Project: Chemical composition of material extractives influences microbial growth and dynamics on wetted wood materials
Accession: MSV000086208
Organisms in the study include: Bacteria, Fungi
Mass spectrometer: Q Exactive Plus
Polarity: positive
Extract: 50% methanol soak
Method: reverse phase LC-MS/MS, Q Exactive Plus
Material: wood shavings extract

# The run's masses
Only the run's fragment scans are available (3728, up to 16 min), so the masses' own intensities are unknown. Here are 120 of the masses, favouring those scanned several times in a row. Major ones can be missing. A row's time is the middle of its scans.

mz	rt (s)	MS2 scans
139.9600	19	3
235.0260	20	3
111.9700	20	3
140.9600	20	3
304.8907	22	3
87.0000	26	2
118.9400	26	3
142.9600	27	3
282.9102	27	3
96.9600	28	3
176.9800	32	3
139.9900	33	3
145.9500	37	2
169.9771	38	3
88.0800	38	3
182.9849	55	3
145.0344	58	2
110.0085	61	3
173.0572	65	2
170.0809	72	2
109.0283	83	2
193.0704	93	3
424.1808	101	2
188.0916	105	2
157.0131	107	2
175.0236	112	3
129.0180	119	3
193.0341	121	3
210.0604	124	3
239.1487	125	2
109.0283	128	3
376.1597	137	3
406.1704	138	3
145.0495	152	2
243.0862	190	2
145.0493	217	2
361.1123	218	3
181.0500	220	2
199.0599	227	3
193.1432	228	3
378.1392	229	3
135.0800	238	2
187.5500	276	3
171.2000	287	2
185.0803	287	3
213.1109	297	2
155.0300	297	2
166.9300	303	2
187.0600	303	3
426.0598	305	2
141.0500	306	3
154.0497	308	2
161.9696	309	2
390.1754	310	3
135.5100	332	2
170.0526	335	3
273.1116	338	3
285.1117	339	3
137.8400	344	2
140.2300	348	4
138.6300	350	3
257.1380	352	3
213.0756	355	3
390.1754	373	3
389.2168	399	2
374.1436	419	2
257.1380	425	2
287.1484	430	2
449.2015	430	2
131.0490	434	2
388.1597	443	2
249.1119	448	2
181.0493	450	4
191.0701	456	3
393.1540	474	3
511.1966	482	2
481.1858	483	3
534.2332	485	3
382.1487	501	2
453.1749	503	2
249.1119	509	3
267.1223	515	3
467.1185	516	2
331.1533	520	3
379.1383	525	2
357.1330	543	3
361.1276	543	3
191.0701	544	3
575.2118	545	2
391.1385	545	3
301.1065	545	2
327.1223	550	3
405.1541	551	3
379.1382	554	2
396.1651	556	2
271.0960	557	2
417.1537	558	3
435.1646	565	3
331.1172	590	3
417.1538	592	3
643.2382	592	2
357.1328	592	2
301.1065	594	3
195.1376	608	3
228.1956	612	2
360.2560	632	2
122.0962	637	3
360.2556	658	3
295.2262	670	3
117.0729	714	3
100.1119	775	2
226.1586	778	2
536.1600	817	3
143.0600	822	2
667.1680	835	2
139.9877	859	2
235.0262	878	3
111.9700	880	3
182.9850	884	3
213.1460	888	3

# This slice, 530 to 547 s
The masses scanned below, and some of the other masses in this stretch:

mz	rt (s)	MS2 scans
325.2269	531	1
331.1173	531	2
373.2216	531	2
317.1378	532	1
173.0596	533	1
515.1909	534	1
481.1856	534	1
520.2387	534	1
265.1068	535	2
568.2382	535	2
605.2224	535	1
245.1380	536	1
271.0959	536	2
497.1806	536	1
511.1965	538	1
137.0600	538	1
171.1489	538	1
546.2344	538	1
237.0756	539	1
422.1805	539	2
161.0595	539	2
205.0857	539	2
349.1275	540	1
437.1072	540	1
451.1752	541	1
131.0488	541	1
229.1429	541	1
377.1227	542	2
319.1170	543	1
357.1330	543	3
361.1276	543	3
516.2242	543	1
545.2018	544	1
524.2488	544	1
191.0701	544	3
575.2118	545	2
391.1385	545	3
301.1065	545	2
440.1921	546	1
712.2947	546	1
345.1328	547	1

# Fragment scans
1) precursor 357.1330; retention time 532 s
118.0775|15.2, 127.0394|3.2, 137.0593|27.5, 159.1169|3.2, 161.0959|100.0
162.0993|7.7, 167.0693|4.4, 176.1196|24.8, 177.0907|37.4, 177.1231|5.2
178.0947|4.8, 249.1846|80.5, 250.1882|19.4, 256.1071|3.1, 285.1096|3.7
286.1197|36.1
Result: C20H21O6+; most likely C20H20O6 as [M+H]+. No structure assigned. Confidence 0.78.
Peaks:
- m/z 286.1197 C17H18O4+•
- m/z 177.0907 C11H13O2+
- m/z 176.1196 C12H16O+•
- m/z 167.0693 C9H11O3+
- m/z 161.0959 C11H13O+
- m/z 137.0593 C8H9O2+
- m/z 118.0775 C9H10+•
Ranked candidates:
- Conidendrin, COc1cc(C2c3cc(O)c(OC)cc3CC3C(=O)OCC32)ccc1O as [M+H]+ (0.37)
- Acutissimalignan b, COc1cc(C=C2C(=O)OCC2Cc2ccc(O)c(OC)c2)ccc1O as [M+H]+ (0.06)
- Hydroxymatairesinol, COc1cc(CC2C(=O)OCC2C(O)c2ccc(O)c(OC)c2)ccc1O as [M+H-H2O]+ (0.05)
- Pluviatolide, COc1cc(CC2C(=O)OCC2Cc2ccc3c(c2)OCO3)ccc1O as [M+H]+ (0.04)
- Balanophonin, COc1cc(C2Oc3c(OC)cc(C=CC=O)cc3C2CO)ccc1O as [M+H]+ (0.03)
- something else (0.45)

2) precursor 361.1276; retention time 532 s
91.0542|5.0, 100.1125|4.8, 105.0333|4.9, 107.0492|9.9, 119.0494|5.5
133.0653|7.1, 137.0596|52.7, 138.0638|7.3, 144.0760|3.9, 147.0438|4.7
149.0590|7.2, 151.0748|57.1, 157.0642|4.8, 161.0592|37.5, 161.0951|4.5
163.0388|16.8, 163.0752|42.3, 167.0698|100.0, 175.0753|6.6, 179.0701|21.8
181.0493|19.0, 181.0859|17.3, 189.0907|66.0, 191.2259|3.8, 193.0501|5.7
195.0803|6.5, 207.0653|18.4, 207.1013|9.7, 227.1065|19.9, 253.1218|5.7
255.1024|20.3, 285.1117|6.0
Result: The ion is C19H21O7+. Confidence 0.99.
Peaks:
- m/z 285.1117 C17H17O4+ (C2H4O3 lost)
- m/z 255.1024 C16H15O3+
- m/z 253.1218 C17H17O2+
- m/z 227.1065 C15H15O2+
- m/z 207.1013 C12H15O3+
- m/z 207.0653 C11H11O4+
- m/z 195.0803 C14H11O+
- m/z 193.0501 C10H9O4+
- m/z 189.0907 C12H13O2+
- m/z 181.0859 C10H13O3+
- m/z 181.0493 C9H9O4+
- m/z 179.0701 C10H11O3+
- m/z 175.0753 C11H11O2+
- m/z 167.0698 C9H11O3+
- m/z 163.0752 C10H11O2+
- m/z 163.0388 C9H7O3+
- m/z 161.0951 C11H13O+
- m/z 161.0592 C10H9O2+
- m/z 157.0642 C11H9O+
- m/z 151.0748 C9H11O2+
- m/z 149.0590 C9H9O2+
- m/z 147.0438 C9H7O2+
- m/z 137.0596 C8H9O2+
- m/z 133.0653 C9H9O+
- m/z 119.0494 C8H7O+
- m/z 107.0492 C7H7O+
- m/z 105.0333 C7H5O+
- m/z 91.0542 C7H7+

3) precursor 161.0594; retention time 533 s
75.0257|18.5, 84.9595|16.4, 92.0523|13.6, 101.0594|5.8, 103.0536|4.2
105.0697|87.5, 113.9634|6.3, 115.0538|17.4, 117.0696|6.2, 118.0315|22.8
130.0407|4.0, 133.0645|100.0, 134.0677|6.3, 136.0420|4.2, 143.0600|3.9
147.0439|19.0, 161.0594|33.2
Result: The ion is C10H9O2+. Confidence 1.00.
Peaks:
- m/z 161.0594 precursor
- m/z 147.0439 C9H7O2+ (CH2 lost)
- m/z 133.0645 C9H9O+ (CO lost)
- m/z 117.0696 C9H9+ (CO2 lost)
- m/z 115.0538 C9H7+ (CH2O2 lost)
- m/z 105.0697 C8H9+ (C2O2 lost)
- m/z 103.0536 C8H7+ (C2H2O2 lost)

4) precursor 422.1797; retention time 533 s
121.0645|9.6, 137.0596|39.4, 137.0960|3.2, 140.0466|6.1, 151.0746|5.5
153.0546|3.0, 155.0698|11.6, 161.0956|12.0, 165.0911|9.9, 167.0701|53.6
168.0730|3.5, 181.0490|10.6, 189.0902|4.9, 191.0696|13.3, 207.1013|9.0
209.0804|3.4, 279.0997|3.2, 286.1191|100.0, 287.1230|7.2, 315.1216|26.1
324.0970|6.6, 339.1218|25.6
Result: C21H28NO8+; most likely C21H24O8 as [M+NH4]+. No structure assigned. Confidence 0.92.
Peaks:
- m/z 339.1218 C20H19O5+
- m/z 315.1216 C18H19O5+
- m/z 286.1191 C17H18O4+•
- m/z 207.1013 C12H15O3+
- m/z 191.0696 C11H11O3+
- m/z 189.0902 C12H13O2+
- m/z 181.0490 C9H9O4+
- m/z 167.0701 C9H11O3+
- m/z 165.0911 C10H13O2+
- m/z 161.0956 C11H13O+
- m/z 155.0698 C8H11O3+
- m/z 151.0746 C9H11O2+
- m/z 137.0596 C8H9O2+
- m/z 121.0645 C8H9O+

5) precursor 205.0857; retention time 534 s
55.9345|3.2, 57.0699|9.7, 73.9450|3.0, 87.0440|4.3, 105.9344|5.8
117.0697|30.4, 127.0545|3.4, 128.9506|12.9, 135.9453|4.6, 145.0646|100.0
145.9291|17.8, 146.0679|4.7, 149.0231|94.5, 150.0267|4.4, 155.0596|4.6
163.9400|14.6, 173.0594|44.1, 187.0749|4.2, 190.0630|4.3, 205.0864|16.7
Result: The ion is C12H13O3+. Confidence 1.00.
Peaks:
- m/z 205.0864 precursor
- m/z 187.0749 C12H11O2+ (H2O lost)
- m/z 173.0594 C11H9O2+ (CH4O lost)
- m/z 149.0231 C8H5O3+ (C4H8 lost)
- m/z 145.0646 C10H9O+ (C2H4O2 lost)
- m/z 117.0697 C9H9+ (C3H4O3 lost)
- m/z 87.0440 C4H7O2+
- m/z 57.0699 C4H9+

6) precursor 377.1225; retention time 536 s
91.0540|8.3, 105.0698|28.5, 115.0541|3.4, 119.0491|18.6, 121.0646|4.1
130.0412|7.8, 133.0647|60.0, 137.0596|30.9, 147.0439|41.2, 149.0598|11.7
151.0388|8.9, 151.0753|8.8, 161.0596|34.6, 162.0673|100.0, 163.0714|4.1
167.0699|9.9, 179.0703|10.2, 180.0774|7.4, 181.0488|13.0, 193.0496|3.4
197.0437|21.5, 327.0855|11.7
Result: C19H21O8+; most likely C19H20O8 as [M+H]+. No structure assigned. Confidence 0.77.
Peaks:
- m/z 327.0855 C18H15O6+
- m/z 197.0437 C9H9O5+
- m/z 181.0488 C9H9O4+
- m/z 179.0703 C10H11O3+
- m/z 167.0699 C9H11O3+
- m/z 162.0673 C10H10O2+•
- m/z 161.0596 C10H9O2+
- m/z 151.0753 C9H11O2+
- m/z 151.0388 C8H7O3+
- m/z 149.0598 C9H9O2+
- m/z 147.0439 C9H7O2+
- m/z 137.0596 C8H9O2+
- m/z 133.0647 C9H9O+
- m/z 121.0646 C8H9O+
- m/z 119.0491 C8H7O+
- m/z 105.0698 C8H9+
- m/z 91.0540 C7H7+
Ranked candidates:
- COC(=O)c1cc(OC)c2c(c1)OC(c1ccc(O)c(OC)c1)C(CO)O2 as [M+H]+ (0.14)
- COc1cc(C(O)C(CO)Oc2c(OC)cc(C(=O)O)cc2OC)ccc1O as [M+H-H2O]+ (0.04)
- something else (0.82)

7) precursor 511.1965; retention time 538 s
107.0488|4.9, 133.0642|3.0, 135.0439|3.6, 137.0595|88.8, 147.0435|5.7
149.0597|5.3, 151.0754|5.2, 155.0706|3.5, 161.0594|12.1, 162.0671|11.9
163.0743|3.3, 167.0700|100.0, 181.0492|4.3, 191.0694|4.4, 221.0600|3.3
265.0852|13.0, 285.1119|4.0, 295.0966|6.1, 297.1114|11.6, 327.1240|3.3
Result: Best ion formula, uncertain: C28H31O9+. Confidence 0.69.
Peaks:
- m/z 297.1114 C18H17O4+
- m/z 295.0966 C18H15O4+
- m/z 285.1119 C17H17O4+
- m/z 265.0852 C17H13O3+
- m/z 191.0694 C11H11O3+
- m/z 181.0492 C9H9O4+
- m/z 167.0700 C9H11O3+
- m/z 162.0671 C10H10O2+•
- m/z 161.0594 C10H9O2+
- m/z 151.0754 C9H11O2+
- m/z 149.0597 C9H9O2+
- m/z 147.0435 C9H7O2+
- m/z 137.0595 C8H9O2+
- m/z 107.0488 C7H7O+

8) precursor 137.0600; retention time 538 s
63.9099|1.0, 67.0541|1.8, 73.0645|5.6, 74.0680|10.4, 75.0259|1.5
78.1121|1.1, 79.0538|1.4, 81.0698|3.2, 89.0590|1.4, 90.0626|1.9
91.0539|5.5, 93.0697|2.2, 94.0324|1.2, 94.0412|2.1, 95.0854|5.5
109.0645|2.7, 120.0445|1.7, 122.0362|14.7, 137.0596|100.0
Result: The ion is C8H9O2+. Confidence 0.99.
Peaks:
- m/z 137.0596 precursor
- m/z 122.0362 C7H6O2+•
- m/z 109.0645 C7H9O+ (CO lost)
- m/z 94.0412 C6H6O+•
- m/z 93.0697 C7H9+ (CO2 lost)
- m/z 91.0539 C7H7+ (CH2O2 lost)
- m/z 81.0698 C6H9+ (C2O2 lost)
- m/z 79.0538 C6H7+ (C2H2O2 lost)
- m/z 67.0541 C5H7+ (C3H2O2 lost)

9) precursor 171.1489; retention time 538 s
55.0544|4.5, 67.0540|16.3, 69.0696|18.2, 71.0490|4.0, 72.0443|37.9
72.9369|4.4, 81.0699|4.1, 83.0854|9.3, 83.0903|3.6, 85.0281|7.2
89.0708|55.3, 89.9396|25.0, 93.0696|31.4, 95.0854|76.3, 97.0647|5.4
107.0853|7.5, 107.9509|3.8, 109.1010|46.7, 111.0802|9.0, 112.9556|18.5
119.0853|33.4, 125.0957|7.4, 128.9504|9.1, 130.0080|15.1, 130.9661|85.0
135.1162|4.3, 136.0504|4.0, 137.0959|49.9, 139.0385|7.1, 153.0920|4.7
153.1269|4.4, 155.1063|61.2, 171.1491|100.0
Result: The ion is C9H19N2O+. Confidence 0.96.
Peaks:
- m/z 171.1491 precursor
- m/z 125.0957 C8H13O+ (CH6N2 lost)
- m/z 111.0802 C7H11O+ (C2H8N2 lost)
- m/z 109.1010 C8H13+ (CH6N2O lost)
- m/z 107.0853 C8H11+
- m/z 97.0647 C6H9O+ (C3H10N2 lost)
- m/z 95.0854 C7H11+ (C2H8N2O lost)
- m/z 93.0696 C7H9+
- m/z 89.0708 C3H9N2O+ (C6H10 lost)
- m/z 83.0854 C6H11+ (C3H8N2O lost)
- m/z 81.0699 C6H9+ (C3H10N2O lost)
- m/z 72.0443 C3H6NO+ (C6H13N lost)
- m/z 71.0490 C4H7O+
- m/z 69.0696 C5H9+
- m/z 67.0540 C5H7+
- m/z 55.0544 C4H7+

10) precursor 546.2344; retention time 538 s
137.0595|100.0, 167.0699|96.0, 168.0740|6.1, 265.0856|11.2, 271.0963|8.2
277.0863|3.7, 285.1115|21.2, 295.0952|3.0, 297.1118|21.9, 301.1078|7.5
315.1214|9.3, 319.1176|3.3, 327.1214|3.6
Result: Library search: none. Ranked ion formulas (unconfirmed): C28H36NO10+ 0.33.

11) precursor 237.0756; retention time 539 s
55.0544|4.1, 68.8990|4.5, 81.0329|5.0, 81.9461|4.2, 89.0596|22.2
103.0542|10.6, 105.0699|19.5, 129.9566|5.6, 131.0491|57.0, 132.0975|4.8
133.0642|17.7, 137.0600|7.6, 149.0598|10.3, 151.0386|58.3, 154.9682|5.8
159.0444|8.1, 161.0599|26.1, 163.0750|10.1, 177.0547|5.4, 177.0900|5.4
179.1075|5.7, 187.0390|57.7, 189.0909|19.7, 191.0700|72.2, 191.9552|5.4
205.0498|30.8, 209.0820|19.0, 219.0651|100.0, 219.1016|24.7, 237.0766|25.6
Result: C12H13O5+; most likely C12H12O5 as [M+H]+. No structure assigned. Confidence 0.86.
Peaks:
- m/z 237.0766 precursor
- m/z 219.0651 C12H11O4+ (H2O lost)
- m/z 205.0498 C11H9O4+ (CH4O lost)
- m/z 191.0700 C11H11O3+ (CH2O2 lost)
- m/z 187.0390 C11H7O3+
- m/z 177.0547 C10H9O3+ (C2H4O2 lost)
- m/z 163.0750 C10H11O2+ (C2H2O3 lost)
- m/z 161.0599 C10H9O2+ (C2H4O3 lost)
- m/z 159.0444 C10H7O2+ (C2H6O3 lost)
- m/z 151.0386 C8H7O3+ (C4H6O2 lost)
- m/z 149.0598 C9H9O2+ (C3H4O3 lost)
- m/z 137.0600 C8H9O2+
- m/z 133.0642 C9H9O+
- m/z 131.0491 C9H7O+
- m/z 105.0699 C8H9+
- m/z 103.0542 C8H7+
- m/z 89.0596 C4H9O2+
- m/z 81.0329 C5H5O+
- m/z 55.0544 C4H7+

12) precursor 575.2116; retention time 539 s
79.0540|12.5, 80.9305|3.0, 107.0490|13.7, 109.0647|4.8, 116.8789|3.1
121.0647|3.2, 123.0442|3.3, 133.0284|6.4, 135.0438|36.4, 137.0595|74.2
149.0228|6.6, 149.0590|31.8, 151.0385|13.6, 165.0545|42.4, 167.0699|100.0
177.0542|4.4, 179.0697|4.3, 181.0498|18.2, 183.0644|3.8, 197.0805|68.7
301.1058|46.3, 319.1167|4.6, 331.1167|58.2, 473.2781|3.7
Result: C29H35O12+; most likely C29H34O12 as [M+H]+. No structure assigned. Confidence 0.92.
Peaks:
- m/z 331.1167 C18H19O6+
- m/z 319.1167 C17H19O6+
- m/z 301.1058 C17H17O5+
- m/z 197.0805 C10H13O4+
- m/z 181.0498 C9H9O4+
- m/z 179.0697 C10H11O3+
- m/z 177.0542 C10H9O3+
- m/z 167.0699 C9H11O3+
- m/z 165.0545 C9H9O3+
- m/z 151.0385 C8H7O3+
- m/z 149.0590 C9H9O2+
- m/z 149.0228 C8H5O3+
- m/z 137.0595 C8H9O2+
- m/z 135.0438 C8H7O2+
- m/z 133.0284 C8H5O2+
- m/z 109.0647 C7H9O+
- m/z 107.0490 C7H7O+
- m/z 79.0540 C6H7+

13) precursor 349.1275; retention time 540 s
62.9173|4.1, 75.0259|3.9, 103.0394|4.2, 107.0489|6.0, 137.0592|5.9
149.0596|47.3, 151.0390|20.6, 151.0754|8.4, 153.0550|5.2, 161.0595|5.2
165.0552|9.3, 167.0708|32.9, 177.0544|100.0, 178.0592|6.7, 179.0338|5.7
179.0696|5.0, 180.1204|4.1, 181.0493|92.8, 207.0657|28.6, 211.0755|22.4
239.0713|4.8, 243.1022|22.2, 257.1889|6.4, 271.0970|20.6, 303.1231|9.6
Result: C18H21O7+; most likely C18H20O7 as [M+H]+. No structure assigned. Confidence 0.99.
Peaks:
- m/z 303.1231 C17H19O5+ (CH2O2 lost)
- m/z 271.0970 C16H15O4+ (C2H6O3 lost)
- m/z 243.1022 C15H15O3+
- m/z 211.0755 C14H11O2+
- m/z 207.0657 C11H11O4+
- m/z 181.0493 C9H9O4+
- m/z 179.0696 C10H11O3+
- m/z 179.0338 C9H7O4+
- m/z 177.0544 C10H9O3+
- m/z 167.0708 C9H11O3+
- m/z 165.0552 C9H9O3+
- m/z 161.0595 C10H9O2+
- m/z 153.0550 C8H9O3+
- m/z 151.0754 C9H11O2+
- m/z 151.0390 C8H7O3+
- m/z 149.0596 C9H9O2+
- m/z 137.0592 C8H9O2+
- m/z 107.0489 C7H7O+
- m/z 103.0394 C4H7O3+

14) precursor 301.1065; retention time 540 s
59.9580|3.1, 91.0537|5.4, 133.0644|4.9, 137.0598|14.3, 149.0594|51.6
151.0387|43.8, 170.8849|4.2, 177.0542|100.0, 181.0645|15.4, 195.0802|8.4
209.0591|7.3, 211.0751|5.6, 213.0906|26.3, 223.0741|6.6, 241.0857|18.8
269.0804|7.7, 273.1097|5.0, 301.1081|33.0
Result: The ion is C17H17O5+. Confidence 1.00.
Peaks:
- m/z 301.1081 precursor
- m/z 269.0804 C16H13O4+ (CH4O lost)
- m/z 241.0857 C15H13O3+ (C2H4O2 lost)
- m/z 223.0741 C15H11O2+ (C2H6O3 lost)
- m/z 213.0906 C14H13O2+ (C3H4O3 lost)
- m/z 211.0751 C14H11O2+ (C3H6O3 lost)
- m/z 209.0591 C14H9O2+ (C3H8O3 lost)
- m/z 195.0802 C14H11O+
- m/z 181.0645 C13H9O+
- m/z 177.0542 C10H9O3+
- m/z 151.0387 C8H7O3+
- m/z 149.0594 C9H9O2+
- m/z 137.0598 C8H9O2+
- m/z 133.0644 C9H9O+
- m/z 91.0537 C7H7+

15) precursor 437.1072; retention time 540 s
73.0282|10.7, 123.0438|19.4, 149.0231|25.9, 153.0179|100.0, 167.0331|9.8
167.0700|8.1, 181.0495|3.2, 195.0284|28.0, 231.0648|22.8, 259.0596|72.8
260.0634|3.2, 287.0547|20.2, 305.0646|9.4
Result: [M+H]+ of C20H20O11; a weak lead is taxifolin 3-O-xylopyranoside, O=C1c2c(O)cc(O)cc2OC(c2ccc(O)c(O)c2)C1OC1OCC(O)C(O)C1O or something close to it. Confidence 0.51. Class: Flavonoids.
Peaks:
- m/z 305.0646 C15H13O7+
- m/z 287.0547 C15H11O6+
- m/z 259.0596 C14H11O5+
- m/z 231.0648 C13H11O4+
- m/z 195.0284 C9H7O5+
- m/z 167.0700 C9H11O3+
- m/z 167.0331 C8H7O4+
- m/z 153.0179 C7H5O4+
- m/z 149.0231 C8H5O3+
- m/z 123.0438 C7H7O2+
- m/z 73.0282 C3H5O2+
Ranked candidates for C20H20O11 [M+H]+:
- taxifolin 3-O-xylopyranoside, O=C1c2c(O)cc(O)cc2OC(c2ccc(O)c(O)c2)C1OC1OCC(O)C(O)C1O (0.35)
- something else (0.65)

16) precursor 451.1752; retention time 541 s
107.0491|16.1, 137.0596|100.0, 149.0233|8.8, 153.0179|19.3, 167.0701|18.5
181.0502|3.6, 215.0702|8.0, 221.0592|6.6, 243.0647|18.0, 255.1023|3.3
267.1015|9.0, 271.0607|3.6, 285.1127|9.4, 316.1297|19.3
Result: C26H27O7+; most likely C26H26O7 as [M+H]+. No structure assigned. This scan alone may not settle the call. Confidence 0.78.
Peaks:
- m/z 316.1297 C18H20O5+•
- m/z 285.1127 C17H17O4+
- m/z 267.1015 C17H15O3+
- m/z 243.0647 C14H11O4+
- m/z 221.0592 C15H9O2+
- m/z 215.0702 C13H11O3+
- m/z 167.0701 C9H11O3+
- m/z 153.0179 C7H5O4+
- m/z 149.0233 C8H5O3+
- m/z 137.0596 C8H9O2+
- m/z 107.0491 C7H7O+
Ranked candidates for C26H26O7 [M+H]+:
- COc1cc(C2Oc3cc(OCCO)c4c(c3CC2O)CCc2cc(O)ccc2-4)ccc1O (0.40)
- something else (0.60)

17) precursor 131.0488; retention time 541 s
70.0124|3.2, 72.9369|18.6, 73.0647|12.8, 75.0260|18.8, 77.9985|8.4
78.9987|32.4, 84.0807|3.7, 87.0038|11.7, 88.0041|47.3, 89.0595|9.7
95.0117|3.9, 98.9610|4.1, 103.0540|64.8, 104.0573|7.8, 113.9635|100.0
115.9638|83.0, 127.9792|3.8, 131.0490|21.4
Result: The ion is C9H7O+. This scan alone may not settle the call. Some main peaks are unassigned, so the spectrum may be mixed.

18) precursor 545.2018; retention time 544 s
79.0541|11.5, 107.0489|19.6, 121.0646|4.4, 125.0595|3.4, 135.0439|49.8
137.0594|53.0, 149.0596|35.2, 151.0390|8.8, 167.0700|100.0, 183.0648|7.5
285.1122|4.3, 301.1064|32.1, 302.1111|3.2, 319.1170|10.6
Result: C28H33O11+; most likely C28H32O11 as [M+H]+. No structure assigned. Confidence 0.76.
Peaks:
- m/z 319.1170 C17H19O6+
- m/z 301.1064 C17H17O5+
- m/z 285.1122 C17H17O4+
- m/z 183.0648 C9H11O4+
- m/z 167.0700 C9H11O3+
- m/z 151.0390 C8H7O3+
- m/z 149.0596 C9H9O2+
- m/z 137.0594 C8H9O2+
- m/z 135.0439 C8H7O2+
- m/z 121.0646 C8H9O+
- m/z 107.0489 C7H7O+
- m/z 79.0541 C6H7+

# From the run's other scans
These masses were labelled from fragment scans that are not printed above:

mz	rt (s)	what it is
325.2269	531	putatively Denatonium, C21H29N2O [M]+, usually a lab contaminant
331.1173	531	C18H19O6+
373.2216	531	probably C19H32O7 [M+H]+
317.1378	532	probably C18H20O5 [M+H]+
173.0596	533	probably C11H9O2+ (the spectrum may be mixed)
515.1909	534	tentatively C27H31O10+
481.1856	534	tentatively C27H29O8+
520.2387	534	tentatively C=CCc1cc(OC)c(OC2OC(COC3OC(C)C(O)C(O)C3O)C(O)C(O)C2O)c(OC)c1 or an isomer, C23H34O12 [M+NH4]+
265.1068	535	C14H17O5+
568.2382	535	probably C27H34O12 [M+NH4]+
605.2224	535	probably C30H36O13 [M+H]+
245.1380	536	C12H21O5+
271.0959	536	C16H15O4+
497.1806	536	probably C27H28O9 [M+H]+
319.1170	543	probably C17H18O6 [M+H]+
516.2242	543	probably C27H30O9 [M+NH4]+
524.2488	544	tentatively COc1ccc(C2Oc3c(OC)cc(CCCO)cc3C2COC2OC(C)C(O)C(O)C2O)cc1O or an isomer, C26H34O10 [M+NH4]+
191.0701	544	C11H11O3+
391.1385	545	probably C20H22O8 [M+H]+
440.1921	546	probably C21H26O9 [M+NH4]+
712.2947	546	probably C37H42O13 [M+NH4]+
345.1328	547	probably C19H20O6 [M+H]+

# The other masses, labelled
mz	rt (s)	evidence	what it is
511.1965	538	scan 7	tentatively C28H31O9+
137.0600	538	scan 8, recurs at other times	C8H9O2+ (perhaps background, or a peak's tail)
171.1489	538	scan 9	C9H19N2O+
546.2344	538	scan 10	no label
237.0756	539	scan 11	probably C12H12O5 [M+H]+
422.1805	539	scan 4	probably C21H24O8 [M+NH4]+
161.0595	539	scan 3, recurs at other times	C10H9O2+ (perhaps background, or a peak's tail)
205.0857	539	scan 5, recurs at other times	C12H13O3+ (perhaps background, or a peak's tail)
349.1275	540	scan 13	probably C18H20O7 [M+H]+
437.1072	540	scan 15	tentatively taxifolin 3-O-xylopyranoside or an isomer, C20H20O11 [M+H]+
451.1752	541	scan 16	probably C26H26O7 [M+H]+
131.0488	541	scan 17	probably C9H7O+ (the spectrum may be mixed)
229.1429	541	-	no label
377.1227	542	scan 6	probably C19H20O8 [M+H]+
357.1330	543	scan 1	probably C20H20O6 [M+H]+
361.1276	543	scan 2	C19H21O7+
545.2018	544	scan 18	probably C28H32O11 [M+H]+
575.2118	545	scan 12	probably C29H34O12 [M+H]+
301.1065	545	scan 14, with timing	probably [M+H-H2O]+ of the molecule that gives 319.1170 (C17H18O6)

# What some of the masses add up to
- At 543 s, 2 masses probably come from one molecule, C17H18O6: 319.1170 [M+H]+ and 301.1065 [M+H-H2O]+.